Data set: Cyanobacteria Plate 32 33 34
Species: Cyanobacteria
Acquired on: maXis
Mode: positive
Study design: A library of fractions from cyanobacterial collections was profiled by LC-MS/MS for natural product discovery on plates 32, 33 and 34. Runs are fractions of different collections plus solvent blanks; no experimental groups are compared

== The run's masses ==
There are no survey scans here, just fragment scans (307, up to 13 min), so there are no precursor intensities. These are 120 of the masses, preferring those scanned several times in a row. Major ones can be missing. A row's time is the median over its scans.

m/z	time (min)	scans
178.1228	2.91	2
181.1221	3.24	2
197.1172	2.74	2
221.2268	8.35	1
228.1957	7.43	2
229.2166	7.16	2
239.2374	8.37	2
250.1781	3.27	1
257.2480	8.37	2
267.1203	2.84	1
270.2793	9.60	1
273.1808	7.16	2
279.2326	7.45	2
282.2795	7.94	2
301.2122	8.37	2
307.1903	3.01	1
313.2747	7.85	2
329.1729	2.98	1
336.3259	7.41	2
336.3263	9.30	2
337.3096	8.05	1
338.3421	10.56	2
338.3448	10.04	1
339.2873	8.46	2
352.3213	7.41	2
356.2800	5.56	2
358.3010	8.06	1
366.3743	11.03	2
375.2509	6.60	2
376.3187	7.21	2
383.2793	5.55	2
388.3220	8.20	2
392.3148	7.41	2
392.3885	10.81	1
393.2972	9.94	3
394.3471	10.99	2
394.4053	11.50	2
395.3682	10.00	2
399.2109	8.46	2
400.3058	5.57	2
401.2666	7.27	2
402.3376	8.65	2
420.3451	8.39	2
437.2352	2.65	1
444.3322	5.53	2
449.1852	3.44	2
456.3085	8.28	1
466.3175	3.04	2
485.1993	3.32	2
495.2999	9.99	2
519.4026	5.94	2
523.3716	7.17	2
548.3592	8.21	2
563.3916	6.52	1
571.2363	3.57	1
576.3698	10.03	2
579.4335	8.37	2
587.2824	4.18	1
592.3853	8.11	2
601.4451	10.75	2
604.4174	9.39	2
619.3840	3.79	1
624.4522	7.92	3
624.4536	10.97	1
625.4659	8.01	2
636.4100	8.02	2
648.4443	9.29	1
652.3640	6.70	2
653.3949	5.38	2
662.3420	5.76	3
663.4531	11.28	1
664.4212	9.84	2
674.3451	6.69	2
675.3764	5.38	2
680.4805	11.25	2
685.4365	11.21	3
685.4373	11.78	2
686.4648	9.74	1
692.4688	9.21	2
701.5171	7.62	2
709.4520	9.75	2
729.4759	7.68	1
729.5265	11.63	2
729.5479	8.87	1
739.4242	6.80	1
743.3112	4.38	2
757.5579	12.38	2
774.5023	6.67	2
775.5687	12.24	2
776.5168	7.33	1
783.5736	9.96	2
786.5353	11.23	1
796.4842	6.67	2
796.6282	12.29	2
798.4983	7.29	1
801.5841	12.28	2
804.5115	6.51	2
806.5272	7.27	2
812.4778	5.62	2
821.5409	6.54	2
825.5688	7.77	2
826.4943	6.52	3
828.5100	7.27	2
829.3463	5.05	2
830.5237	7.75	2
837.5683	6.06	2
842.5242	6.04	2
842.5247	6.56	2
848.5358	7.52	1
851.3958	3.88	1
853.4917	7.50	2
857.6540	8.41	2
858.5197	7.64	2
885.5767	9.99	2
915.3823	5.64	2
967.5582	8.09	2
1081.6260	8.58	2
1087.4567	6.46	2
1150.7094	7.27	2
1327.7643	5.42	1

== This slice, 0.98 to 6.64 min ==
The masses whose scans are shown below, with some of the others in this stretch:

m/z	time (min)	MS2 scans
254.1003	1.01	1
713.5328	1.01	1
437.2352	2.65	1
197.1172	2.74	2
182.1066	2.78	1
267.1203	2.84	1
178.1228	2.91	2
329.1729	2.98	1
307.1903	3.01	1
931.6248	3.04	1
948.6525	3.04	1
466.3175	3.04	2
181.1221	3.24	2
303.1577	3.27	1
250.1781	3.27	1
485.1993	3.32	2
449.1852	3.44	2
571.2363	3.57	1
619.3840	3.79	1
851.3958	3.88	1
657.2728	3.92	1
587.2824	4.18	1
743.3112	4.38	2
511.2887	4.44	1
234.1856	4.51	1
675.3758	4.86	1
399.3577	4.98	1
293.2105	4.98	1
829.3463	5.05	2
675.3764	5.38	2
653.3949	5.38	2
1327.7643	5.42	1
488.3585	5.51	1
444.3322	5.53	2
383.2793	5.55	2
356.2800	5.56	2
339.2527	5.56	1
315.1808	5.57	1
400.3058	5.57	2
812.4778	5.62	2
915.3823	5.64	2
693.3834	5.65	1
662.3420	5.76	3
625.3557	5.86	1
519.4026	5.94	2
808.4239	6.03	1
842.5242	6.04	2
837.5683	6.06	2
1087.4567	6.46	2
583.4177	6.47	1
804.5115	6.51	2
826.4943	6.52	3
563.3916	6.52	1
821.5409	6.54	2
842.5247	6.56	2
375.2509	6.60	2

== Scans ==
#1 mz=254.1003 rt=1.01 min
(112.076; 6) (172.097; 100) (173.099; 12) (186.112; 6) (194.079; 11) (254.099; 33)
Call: Ion C10H17NNaO5+, likely [M+Na]+ of C10H17NO5; structure open.
Assigned peaks:
- 112.076: C6H10NO+
- 172.097: C8H14NO3+
- 186.112: C9H16NO3+
- 194.079: C8H13NNaO3+
- 254.099: precursor
Structure candidates for C10H17NO5 [M+Na]+, most likely first:
- 2-[acetyl(2-acetyloxyethyl)amino]ethyl acetate, CC(=O)OCCN(CCOC(C)=O)C(C)=O, p=0.42
- (2-acetamido-3-acetyloxybutyl) acetate, CC(=O)NC(COC(C)=O)C(C)OC(C)=O, p=0.04
- CC(=O)OCC(COC(C)=O)N(C)C(C)=O (in silico), p=0.03
- none of these, p=0.51

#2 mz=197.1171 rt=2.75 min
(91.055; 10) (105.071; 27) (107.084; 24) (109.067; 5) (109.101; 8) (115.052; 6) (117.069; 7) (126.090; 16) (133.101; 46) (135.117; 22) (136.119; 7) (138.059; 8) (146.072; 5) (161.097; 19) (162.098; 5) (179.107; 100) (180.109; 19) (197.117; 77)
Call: [M+H]+ of C11H16O3, probably Loliolide, CC1(C)CC(O)CC2(C)OC(=O)C=C12.
Assigned peaks:
- 91.055: C7H7+
- 105.071: C8H9+
- 109.101: C8H13+
- 117.069: C9H9+
- 133.101: C10H13+
- 135.117: C10H15+
- 161.097: C11H13O+
- 179.107: C11H15O2+
- 197.117: precursor
Structure candidates for C11H16O3 [M+H]+, most likely first:
- Loliolide, CC1(C)CC(O)CC2(C)OC(=O)C=C12, p=0.81
- none of these, p=0.19

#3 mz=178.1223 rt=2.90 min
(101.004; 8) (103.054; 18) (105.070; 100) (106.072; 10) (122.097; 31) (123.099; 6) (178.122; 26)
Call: [M+H]+ of C11H15NO, probably N-Phenethylpropionamide, CCC(=O)NCCc1ccccc1. Class: Benzene and substituted derivatives.
Assigned peaks:
- 103.054: C8H7+
- 105.070: C8H9+ (*CCc1ccccc1)
- 122.097: C8H12N+ (*NCCc1ccccc1)
- 178.122: precursor
Structure candidates for C11H15NO [M+H]+, most likely first:
- N-Phenethylpropionamide, CCC(=O)NCCc1ccccc1, p=0.74
- none of these, p=0.26

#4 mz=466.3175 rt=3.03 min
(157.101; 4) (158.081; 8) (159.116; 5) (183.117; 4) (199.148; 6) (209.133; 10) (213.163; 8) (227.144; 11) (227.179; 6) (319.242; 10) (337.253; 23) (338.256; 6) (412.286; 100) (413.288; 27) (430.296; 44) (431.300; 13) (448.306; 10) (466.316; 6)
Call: Putatively glycocholic acid (C26H43NO6, [M+H]+): CC(CCC(=O)NCC(=O)O)C1CCC2C3C(O)CC4CC(O)CCC4(C)C3CC(O)C12C.
Assigned peaks:
- 157.101: C12H13+
- 158.081: C7H12NO3+ (*C(C)CCC(=O)NCC(=O)O)
- 159.116: C12H15+
- 183.117: C14H15+
- 199.148: C15H19+
- 209.133: C16H17+
- 213.163: C16H21+
- 227.144: C16H19O+
- 227.179: C17H23+
- 319.242: C24H31+
- 337.253: C24H33O+
- 412.286: C26H38NO3+
- 430.296: C26H40NO4+
- 448.306: C26H42NO5+
- 466.316: precursor

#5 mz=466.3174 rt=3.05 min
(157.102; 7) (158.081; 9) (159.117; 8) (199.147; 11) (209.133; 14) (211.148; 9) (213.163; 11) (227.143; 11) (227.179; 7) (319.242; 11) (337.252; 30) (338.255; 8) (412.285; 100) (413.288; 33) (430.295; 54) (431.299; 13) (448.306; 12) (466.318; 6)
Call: Neutral formula C26H43NO6 ([M+H]+); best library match glycocholic acid, SMILES CC(CCC(=O)NCC(=O)O)C1CCC2C3C(O)CC4CC(O)CCC4(C)C3CC(O)C12C.
Assigned peaks:
- 157.102: C12H13+
- 158.081: C7H12NO3+ (*C(C)CCC(=O)NCC(=O)O)
- 159.117: C12H15+
- 199.147: C15H19+
- 209.133: C16H17+
- 211.148: C16H19+
- 213.163: C16H21+
- 227.143: C16H19O+
- 227.179: C17H23+
- 319.242: C24H31+
- 337.252: C24H33O+
- 412.285: C26H38NO3+
- 430.295: C26H40NO4+
- 448.306: C26H42NO5+
- 466.318: precursor

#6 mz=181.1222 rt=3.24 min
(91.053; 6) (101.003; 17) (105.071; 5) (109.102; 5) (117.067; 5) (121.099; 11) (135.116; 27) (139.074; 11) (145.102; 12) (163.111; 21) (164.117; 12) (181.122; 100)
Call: Ion C11H17O2+, likely [M+H]+ of C11H16O2; structure open. This scan alone may not settle the call.
Assigned peaks:
- 91.053: C7H7+
- 109.102: C8H13+
- 135.116: C10H15+
- 145.102: C11H13+
- 163.111: C11H15O+
- 181.122: precursor
Structure candidates for C11H16O2 [M+H]+, most likely first:
- Dihydroactinidiolide, CC1(C)CCCC2(C)OC(=O)C=C12, p=0.44
- 3,6,6-trimethyl-4,5,7,7a-tetrahydro-1-benzofuran-2-one, CC1=C2CCC(C)(C)CC2OC1=O, p=0.12
- 3,4-dimethyl-1-oxaspiro[4.5]dec-3-en-2-one, CC1=C(C)C2(CCCCC2)OC1=O, p=0.11
- 5-(but-3-en-1-yl)-3-propylfuran-2(5H)-one, C=CCCC1C=C(CCC)C(=O)O1, p=0.03
- none of these, p=0.30

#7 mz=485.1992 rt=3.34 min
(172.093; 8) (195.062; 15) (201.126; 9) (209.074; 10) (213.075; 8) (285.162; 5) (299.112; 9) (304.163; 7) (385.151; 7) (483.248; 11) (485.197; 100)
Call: Ion C21H34NaO11+, likely [M+Na]+ of C21H34O11; structure open. Class: Carboxylic acids and derivatives. This scan alone may not settle the call.
Assigned peaks:
- 195.062: C8H12NaO4+
- 213.075: C10H13O5+
- 304.163: C16H25NaO4+•
- 385.151: C18H25O9+
- 485.197: precursor
Structure candidates for C21H34O11 [M+Na]+, most likely first:
- COC(=O)CC(C)OC(=O)CC(C)OC(=O)CC(C)OC(=O)CC(C)OC(=O)CC(C)O (in silico), p=0.21
- none of these, p=0.79

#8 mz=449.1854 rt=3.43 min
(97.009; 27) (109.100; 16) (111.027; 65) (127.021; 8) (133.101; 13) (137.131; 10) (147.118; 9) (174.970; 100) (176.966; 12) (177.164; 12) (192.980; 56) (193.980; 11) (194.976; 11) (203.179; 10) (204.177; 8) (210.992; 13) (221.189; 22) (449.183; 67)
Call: By mass alone: 133.101 C10H13+.

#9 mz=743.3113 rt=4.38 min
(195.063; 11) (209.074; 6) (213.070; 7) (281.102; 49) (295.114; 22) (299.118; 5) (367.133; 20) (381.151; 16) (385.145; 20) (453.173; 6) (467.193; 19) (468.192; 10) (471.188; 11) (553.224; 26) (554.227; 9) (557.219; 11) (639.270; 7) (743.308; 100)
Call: Ion C33H52NaO17+, likely [M+Na]+ of C33H52O17; structure open. Class: Carboxylic acids and derivatives.
Assigned peaks:
- 195.063: C8H12NaO4+
- 213.070: C17H9+
- 281.102: C14H17O6+
- 295.114: C13H20NaO6+
- 367.133: C25H19O3+
- 381.151: C17H26NaO8+
- 467.193: C23H31O10+
- 471.188: C22H31O11+
- 557.219: C24H38NaO13+
- 743.308: precursor
Structure candidates for C33H52O17 [M+Na]+, most likely first:
- COC(=O)CC(C)OC(=O)CC(C)OC(=O)CC(C)OC(=O)CC(C)OC(=O)CC(C)OC(=O)CC(C)OC(=O)CC(C)OC(=O)CC(C)O (in silico), p=0.16
- none of these, p=0.84

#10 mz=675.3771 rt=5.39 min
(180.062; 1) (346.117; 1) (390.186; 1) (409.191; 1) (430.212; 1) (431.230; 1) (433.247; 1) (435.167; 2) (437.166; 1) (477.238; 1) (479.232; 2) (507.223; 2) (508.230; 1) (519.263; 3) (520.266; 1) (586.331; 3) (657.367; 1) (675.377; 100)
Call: Formula only (level 4): ion C41H50F3N2O3+; adduct uncertain.
Assigned peaks:
- 435.167: C26H22F3N2O+
- 437.166: C25H23F2N2O3+
- 507.223: C30H30F3N2O2+
- 508.230: C30H31F3N2O2+•
- 519.263: C32H34F3N2O+
- 657.367: C41H48F3N2O2+
- 675.377: precursor

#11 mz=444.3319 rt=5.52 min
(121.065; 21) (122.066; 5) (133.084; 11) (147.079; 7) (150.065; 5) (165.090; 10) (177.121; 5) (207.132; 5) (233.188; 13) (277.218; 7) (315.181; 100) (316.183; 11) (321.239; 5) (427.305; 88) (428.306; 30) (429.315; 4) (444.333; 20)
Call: Ion formula probably C24H46NO6+. This scan alone may not settle the call.
Assigned peaks:
- 121.065: C8H9O+
- 165.090: C10H13O2+
- 315.181: C16H27O6+
- 427.305: C24H43O6+
- 444.333: precursor

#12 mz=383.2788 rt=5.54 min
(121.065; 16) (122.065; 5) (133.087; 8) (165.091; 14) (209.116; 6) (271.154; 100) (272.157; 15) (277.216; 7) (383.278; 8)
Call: [M+H]+ of C22H38O5; best candidate, uncertain: Triton X-45(n=4), CC(C)(C)CC(C)(C)c1ccc(OCCOCCOCCOCCO)cc1. Class: Benzene and substituted derivatives.
Assigned peaks:
- 121.065: C8H9O+
- 165.091: C10H13O2+
- 209.116: C12H17O3+
- 271.154: C14H23O5+
- 277.216: C18H29O2+
- 383.278: precursor
Structure candidates for C22H38O5 [M+H]+, most likely first:
- Triton X-45(n=4), CC(C)(C)CC(C)(C)c1ccc(OCCOCCOCCOCCO)cc1, p=0.69
- CCCCCC(C)(C)c1ccc(OCCOCCOCCOCCO)cc1, p=0.04
- none of these, p=0.27

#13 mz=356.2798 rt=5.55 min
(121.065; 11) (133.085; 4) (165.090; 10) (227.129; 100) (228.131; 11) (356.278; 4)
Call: [M+NH4]+ of C20H34O4; best candidate, uncertain: CC(C)(C)CC(C)(C)c1ccc(OCCOCCOCCO)cc1. Class: Benzene and substituted derivatives.
Assigned peaks:
- 121.065: C8H9O+
- 165.090: C10H13O2+
- 227.129: C12H19O4+
- 356.278: precursor
Structure candidates for C20H34O4 [M+NH4]+, most likely first:
- CC(C)(C)CC(C)(C)c1ccc(OCCOCCOCCO)cc1, p=0.63
- CCCCCC(C)(C)c1ccc(OCCOCCOCCO)cc1, p=0.06
- none of these, p=0.31

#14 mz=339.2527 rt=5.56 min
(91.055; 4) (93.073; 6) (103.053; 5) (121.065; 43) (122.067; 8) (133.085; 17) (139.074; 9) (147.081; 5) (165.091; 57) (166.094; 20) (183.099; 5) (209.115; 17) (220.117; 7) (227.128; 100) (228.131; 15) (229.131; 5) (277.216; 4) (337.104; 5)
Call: Comes out with scan 13, and the two masses fit one molecule, C20H34O4, as [M+NH4]+ there and [M+H]+ here. [M+H]+ of C20H34O4; best candidate, uncertain: CC(C)(C)CC(C)(C)c1ccc(OCCOCCOCCO)cc1.
Assigned peaks:
- 91.055: C7H7+
- 121.065: C8H9O+
- 139.074: C8H11O2+
- 147.081: C10H11O+
- 165.091: C10H13O2+
- 227.128: C12H19O4+
- 277.216: C18H29O2+
Structure candidates for C20H34O4 [M+H]+, most likely first:
- CC(C)(C)CC(C)(C)c1ccc(OCCOCCOCCO)cc1, p=0.67
- CCCCCC(C)(C)c1ccc(OCCOCCOCCO)cc1, p=0.03
- none of these, p=0.30

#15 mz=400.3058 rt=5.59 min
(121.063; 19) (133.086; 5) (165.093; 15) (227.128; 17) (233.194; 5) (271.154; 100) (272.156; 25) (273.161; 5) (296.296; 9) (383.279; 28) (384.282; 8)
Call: Comes out with scan 12, and together they fit one molecule, C22H38O5, as [M+H]+ there and [M+NH4]+ here. The ion is then C22H42NO5+.
Assigned peaks:
- 227.128: C12H19O4+
- 271.154: C14H23O5+
- 296.296: C19H38NO+
- 383.279: C22H39O5+

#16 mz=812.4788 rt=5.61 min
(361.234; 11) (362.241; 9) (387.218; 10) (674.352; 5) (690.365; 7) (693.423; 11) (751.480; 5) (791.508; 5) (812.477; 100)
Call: [M+H]+ of C43H65N5O10; best candidate, uncertain: Telithromycin, CCC1OC(=O)C(C)C(=O)C(C)C(OC2OC(C)CC(N(C)C)C2O)C(C)(OC)CC(C)C(=O)C(C)C2N(CCCCn3cnc(-c4cccnc4)c3)C(=O)OC12C.
Assigned peaks:
- 361.234: C17H33N2O6+
- 362.241: C15H32N5O5+
- 674.352: C34H50N4O10+•
- 690.365: C40H52NO9+
- 693.423: C39H57N4O7+
- 812.477: precursor

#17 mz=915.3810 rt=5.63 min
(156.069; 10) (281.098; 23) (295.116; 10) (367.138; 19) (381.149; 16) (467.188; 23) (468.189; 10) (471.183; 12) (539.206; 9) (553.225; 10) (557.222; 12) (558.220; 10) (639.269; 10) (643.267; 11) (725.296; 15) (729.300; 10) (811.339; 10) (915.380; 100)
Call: Ion C41H64NaO21+, likely [M+Na]+ of C41H64O21; structure open.
Assigned peaks:
- 539.206: C24H36NaO12+
- 639.269: C24H47O19+
- 643.267: C23H47O20+
- 725.296: C33H50NaO16+
- 729.300: C34H49O17+
- 915.380: precursor

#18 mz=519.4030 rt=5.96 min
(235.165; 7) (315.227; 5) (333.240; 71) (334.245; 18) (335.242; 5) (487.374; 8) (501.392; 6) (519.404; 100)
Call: Precursor loses CH4O to 487.374. Formula candidates: C27H55N2O7+, score 0.19.

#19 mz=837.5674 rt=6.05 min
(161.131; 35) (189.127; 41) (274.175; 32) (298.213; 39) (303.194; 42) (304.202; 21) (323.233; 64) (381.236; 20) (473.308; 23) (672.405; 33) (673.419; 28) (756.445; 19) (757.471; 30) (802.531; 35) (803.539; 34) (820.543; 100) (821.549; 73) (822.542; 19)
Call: Precursor loses NH3 to 820.543, H2O + NH3 to 802.531.

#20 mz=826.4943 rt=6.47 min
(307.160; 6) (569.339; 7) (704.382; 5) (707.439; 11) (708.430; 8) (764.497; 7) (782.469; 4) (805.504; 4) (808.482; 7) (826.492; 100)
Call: Ion C42H69N5NaO10+, likely [M+Na]+ of C42H69N5O10; structure open. Class: Peptidomimetics. Another ion of the same compound would help confirm this.
Assigned peaks:
- 764.497: C41H67N5NaO7+
- 808.482: C42H67N5NaO9+
- 826.492: precursor

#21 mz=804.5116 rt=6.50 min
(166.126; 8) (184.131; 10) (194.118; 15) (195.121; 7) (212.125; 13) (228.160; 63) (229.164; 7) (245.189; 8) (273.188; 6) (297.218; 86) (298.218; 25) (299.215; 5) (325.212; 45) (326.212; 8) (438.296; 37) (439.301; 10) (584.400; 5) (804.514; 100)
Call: Appears at about the same time as scan 20, and together they fit one molecule, C42H69N5O10, as [M+Na]+ there and [M+H]+ here. That would make the ion C42H70N5O10+.
Assigned peaks:
- 194.118: C11H16NO2+
- 212.125: C6H18N3O5+
- 228.160: C12H22NO3+
- 245.189: C17H25O+
- 297.218: C16H29N2O3+
- 325.212: C17H29N2O4+
- 326.212: C21H28NO2+
- 438.296: C23H40N3O5+
- 584.400: C29H54N5O7+
- 804.514: precursor
Structure candidates for C42H69N5O10 [M+H]+, most likely first:
- Viequeamide a, C#CCCCC1OC(=O)C(C(C)O)N=C(O)C(C(C)C)N(C)C(=O)C2CCCN2C(=O)C(C(C)CC)OC(=O)C(C(C)C)N(C)C(=O)C(C(C)C)N=C(O)C1(C)C, p=0.44
- C#CCCCC1OC(=O)C(CC)NC(=O)C(C(C)C)N(C)C(=O)C2CCCN2C(=O)C(C(C)CC)OC(=O)C(C(C)C)N(C)C(=O)C(C(C)C)NC(=O)C1(C)CO (in silico), p=0.05
- none of these, p=0.51

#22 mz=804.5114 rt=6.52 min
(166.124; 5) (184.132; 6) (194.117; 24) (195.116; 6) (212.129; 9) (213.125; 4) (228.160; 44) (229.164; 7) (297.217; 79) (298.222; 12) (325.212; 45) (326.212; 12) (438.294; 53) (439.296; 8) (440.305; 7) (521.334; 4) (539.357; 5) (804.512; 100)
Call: Appears at about the same time as scan 20, and the two masses fit one molecule, C42H69N5O10, as [M+Na]+ there and [M+H]+ here. The ion is then C42H70N5O10+.
Assigned peaks:
- 166.124: C10H16NO+
- 184.132: C10H18NO2+
- 194.117: C11H16NO2+
- 195.116: C15H15+
- 212.129: C11H18NO3+
- 213.125: C10H17N2O3+
- 228.160: C12H22NO3+
- 297.217: C16H29N2O3+
- 325.212: C17H29N2O4+
- 326.212: C21H28NO2+
- 804.512: precursor
Structure candidates for C42H69N5O10 [M+H]+, most likely first:
- Viequeamide a, C#CCCCC1OC(=O)C(C(C)O)N=C(O)C(C(C)C)N(C)C(=O)C2CCCN2C(=O)C(C(C)CC)OC(=O)C(C(C)C)N(C)C(=O)C(C(C)C)N=C(O)C1(C)C, p=0.44
- C#CCCCC1OC(=O)C(CC)NC(=O)C(C(C)C)N(C)C(=O)C2CCCN2C(=O)C(C(C)CC)OC(=O)C(C(C)C)N(C)C(=O)C(C(C)C)NC(=O)C1(C)CO (in silico), p=0.05
- none of these, p=0.51

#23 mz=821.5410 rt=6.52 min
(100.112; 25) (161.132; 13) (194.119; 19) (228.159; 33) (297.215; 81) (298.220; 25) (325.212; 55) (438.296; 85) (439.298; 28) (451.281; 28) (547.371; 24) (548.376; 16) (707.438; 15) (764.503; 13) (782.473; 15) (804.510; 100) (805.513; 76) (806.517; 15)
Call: Appears at about the same time as scan 20, and together they fit one molecule, C42H69N5O10, as [M+Na]+ there and [M+NH4]+ here. The ion is then C42H73N6O10+.
Assigned peaks:
- 100.112: C6H14N+
- 161.132: C12H17+
- 228.159: C12H22NO3+
- 438.296: C23H40N3O5+
- 548.376: C28H54NO9+
- 764.503: C41H70N3O10+
- 804.510: C42H70N5O10+

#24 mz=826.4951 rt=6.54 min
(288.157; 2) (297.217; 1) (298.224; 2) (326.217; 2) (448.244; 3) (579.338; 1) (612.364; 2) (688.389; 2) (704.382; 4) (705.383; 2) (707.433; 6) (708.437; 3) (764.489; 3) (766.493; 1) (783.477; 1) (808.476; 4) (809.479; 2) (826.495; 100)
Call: Ion C42H69N5NaO10+, likely [M+Na]+ of C42H69N5O10; structure open. Another ion of the same compound would help confirm this.

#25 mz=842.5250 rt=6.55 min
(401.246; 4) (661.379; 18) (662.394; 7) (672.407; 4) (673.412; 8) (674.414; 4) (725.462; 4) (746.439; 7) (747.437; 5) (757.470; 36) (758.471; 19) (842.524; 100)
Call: [M+Na]+ of C43H73N5O10; a weak lead is CCC=C(C)C1OC(=O)C(C)N(C)C(=O)C(C(C)C)NC(=O)CN(C)C(=O)C(CC(C)C)N(C)C(=O)C(C(C)C)NC(=O)C(C(C)C)OC(=O)C(C)=CCC(O)C1C or something close to it. This scan alone may not settle the call.
Structure candidates for C43H73N5O10 [M+Na]+, most likely first:
- CCC=C(C)C1OC(=O)C(C)N(C)C(=O)C(C(C)C)NC(=O)CN(C)C(=O)C(CC(C)C)N(C)C(=O)C(C(C)C)NC(=O)C(C(C)C)OC(=O)C(C)=CCC(O)C1C, p=0.31
- Aurilide C, CCC=C(C)C1OC(=O)C(C)N(C)C(=O)C(C(C)C)N=C(O)CN(C)C(=O)C(C(C)CC)N(C)C(=O)C(C(C)C)N=C(O)C(C(C)C)OC(=O)C(C)=CCC(O)C1C, p=0.17
- none of these, p=0.52

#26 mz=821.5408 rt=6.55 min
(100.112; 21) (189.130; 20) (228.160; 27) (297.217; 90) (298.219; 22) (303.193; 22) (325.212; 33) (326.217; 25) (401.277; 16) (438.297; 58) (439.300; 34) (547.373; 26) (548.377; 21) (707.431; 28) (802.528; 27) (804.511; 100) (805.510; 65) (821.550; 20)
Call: Comes out with scan 20, and the two masses fit one molecule, C42H69N5O10, as [M+Na]+ there and [M+NH4]+ here. So this ion is probably C42H73N6O10+.
Assigned peaks:
- 100.112: C6H14N+
- 228.160: C12H22NO3+
- 297.217: C16H29N2O3+
- 438.297: C23H40N3O5+
- 707.431: C35H59N6O9+
- 804.511: C42H70N5O10+
- 805.510: C41H69N6O10+

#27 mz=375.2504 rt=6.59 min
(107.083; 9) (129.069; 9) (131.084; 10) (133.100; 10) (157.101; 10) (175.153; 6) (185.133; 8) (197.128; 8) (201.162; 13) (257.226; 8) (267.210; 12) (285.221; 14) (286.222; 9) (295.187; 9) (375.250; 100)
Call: Ion formula probably C21H36NaO4+.
Assigned peaks:
- 129.069: C10H9+
- 157.101: C12H13+
- 185.133: C14H17+
- 257.226: C19H29+
- 267.210: C20H27+
- 295.187: C15H28NaO4+
- 375.250: precursor

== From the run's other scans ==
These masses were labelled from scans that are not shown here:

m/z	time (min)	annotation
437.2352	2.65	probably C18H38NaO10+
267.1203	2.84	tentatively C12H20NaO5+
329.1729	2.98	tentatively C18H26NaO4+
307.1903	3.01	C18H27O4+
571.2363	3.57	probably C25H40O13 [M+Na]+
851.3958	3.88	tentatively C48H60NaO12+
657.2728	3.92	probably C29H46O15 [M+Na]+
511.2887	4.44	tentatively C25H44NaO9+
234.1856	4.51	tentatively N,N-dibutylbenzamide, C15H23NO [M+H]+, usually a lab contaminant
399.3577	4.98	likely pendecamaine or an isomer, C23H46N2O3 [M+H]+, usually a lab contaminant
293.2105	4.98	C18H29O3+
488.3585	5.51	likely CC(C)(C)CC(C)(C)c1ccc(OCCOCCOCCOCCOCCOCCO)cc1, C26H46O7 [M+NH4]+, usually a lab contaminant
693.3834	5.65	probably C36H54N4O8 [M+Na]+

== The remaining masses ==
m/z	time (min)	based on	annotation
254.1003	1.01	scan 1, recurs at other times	probably C10H17NO5 [M+Na]+ (perhaps background, or a peak's tail)
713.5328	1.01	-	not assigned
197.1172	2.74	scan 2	likely Loliolide, C11H16O3 [M+H]+
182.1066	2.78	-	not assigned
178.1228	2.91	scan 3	likely N-Phenethylpropionamide, C11H15NO [M+H]+
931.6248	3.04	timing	probably [2M+H]+ of the molecule that gives 466.3175 (putatively glycocholic acid)
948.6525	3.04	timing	probably [2M+NH4]+ of the molecule that gives 466.3175 (putatively glycocholic acid)
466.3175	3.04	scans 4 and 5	putatively glycocholic acid, C26H43NO6 [M+H]+
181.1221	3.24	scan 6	probably C11H16O2 [M+H]+
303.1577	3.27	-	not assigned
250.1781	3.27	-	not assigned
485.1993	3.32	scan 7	probably C21H34O11 [M+Na]+
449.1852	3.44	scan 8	not assigned
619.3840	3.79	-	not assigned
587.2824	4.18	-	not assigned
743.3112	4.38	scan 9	probably C33H52O17 [M+Na]+
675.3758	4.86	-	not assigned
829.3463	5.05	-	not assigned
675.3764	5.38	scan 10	C41H50F3N2O3+
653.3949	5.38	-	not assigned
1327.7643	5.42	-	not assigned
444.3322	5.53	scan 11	tentatively C24H46NO6+
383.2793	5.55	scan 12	tentatively Triton X-45(n=4), C22H38O5 [M+H]+, usually a lab contaminant
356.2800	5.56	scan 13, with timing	probably [M+NH4]+ of the molecule that gives 339.2527 (tentatively CC(C)(C)CC(C)(C)c1ccc(OCCOCCOCCO)cc1), usually a lab contaminant
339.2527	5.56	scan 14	tentatively CC(C)(C)CC(C)(C)c1ccc(OCCOCCOCCO)cc1, C20H34O4 [M+H]+, usually a lab contaminant
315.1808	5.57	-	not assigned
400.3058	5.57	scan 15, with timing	probably [M+NH4]+ of the molecule that gives 383.2793 (tentatively Triton X-45(n=4)), usually a lab contaminant
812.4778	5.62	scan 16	tentatively Telithromycin, C43H65N5O10 [M+H]+
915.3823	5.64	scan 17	probably C41H64O21 [M+Na]+
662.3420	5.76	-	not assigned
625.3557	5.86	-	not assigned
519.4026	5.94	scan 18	not assigned
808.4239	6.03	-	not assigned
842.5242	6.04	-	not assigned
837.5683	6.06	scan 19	not assigned
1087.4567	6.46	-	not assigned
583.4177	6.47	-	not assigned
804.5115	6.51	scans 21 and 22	probably C42H69N5O10 [M+H]+
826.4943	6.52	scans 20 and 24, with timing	probably [M+Na]+ of the molecule that gives 804.5115 (C42H69N5O10)
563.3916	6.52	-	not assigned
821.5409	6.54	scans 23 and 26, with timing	probably [M+NH4]+ of the molecule that gives 804.5115 (C42H69N5O10)
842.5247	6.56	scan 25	tentatively CCC=C(C)C1OC(=O)C(C)N(C)C(=O)C(C(C)C)NC(=O)CN(C)C(=O)C(CC(C)C)N(C)C(=O)C(C(C)C)NC(=O)C(C(C)C)OC(=O)C(C)=CCC(O)C1C or an isomer, C43H73N5O10 [M+Na]+
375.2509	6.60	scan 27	tentatively C21H36NaO4+

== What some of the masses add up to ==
- At 3.04 min, 3 masses probably come from one molecule, putatively glycocholic acid (C26H43NO6): 466.3175 [M+H]+, 931.6248 [2M+H]+ and 948.6525 [2M+NH4]+.
- At 5.55 min, 2 masses probably come from one molecule, tentatively Triton X-45(n=4) (C22H38O5), usually a lab contaminant: 383.2793 [M+H]+ and 400.3058 [M+NH4]+.
- At 5.56 min, 2 masses probably come from one molecule, tentatively CC(C)(C)CC(C)(C)c1ccc(OCCOCCOCCO)cc1 (C20H34O4), usually a lab contaminant: 339.2527 [M+H]+ and 356.2800 [M+NH4]+.
- At 6.51 min, 3 masses probably come from one molecule, C42H69N5O10: 804.5115 [M+H]+, 826.4943 [M+Na]+ and 821.5409 [M+NH4]+.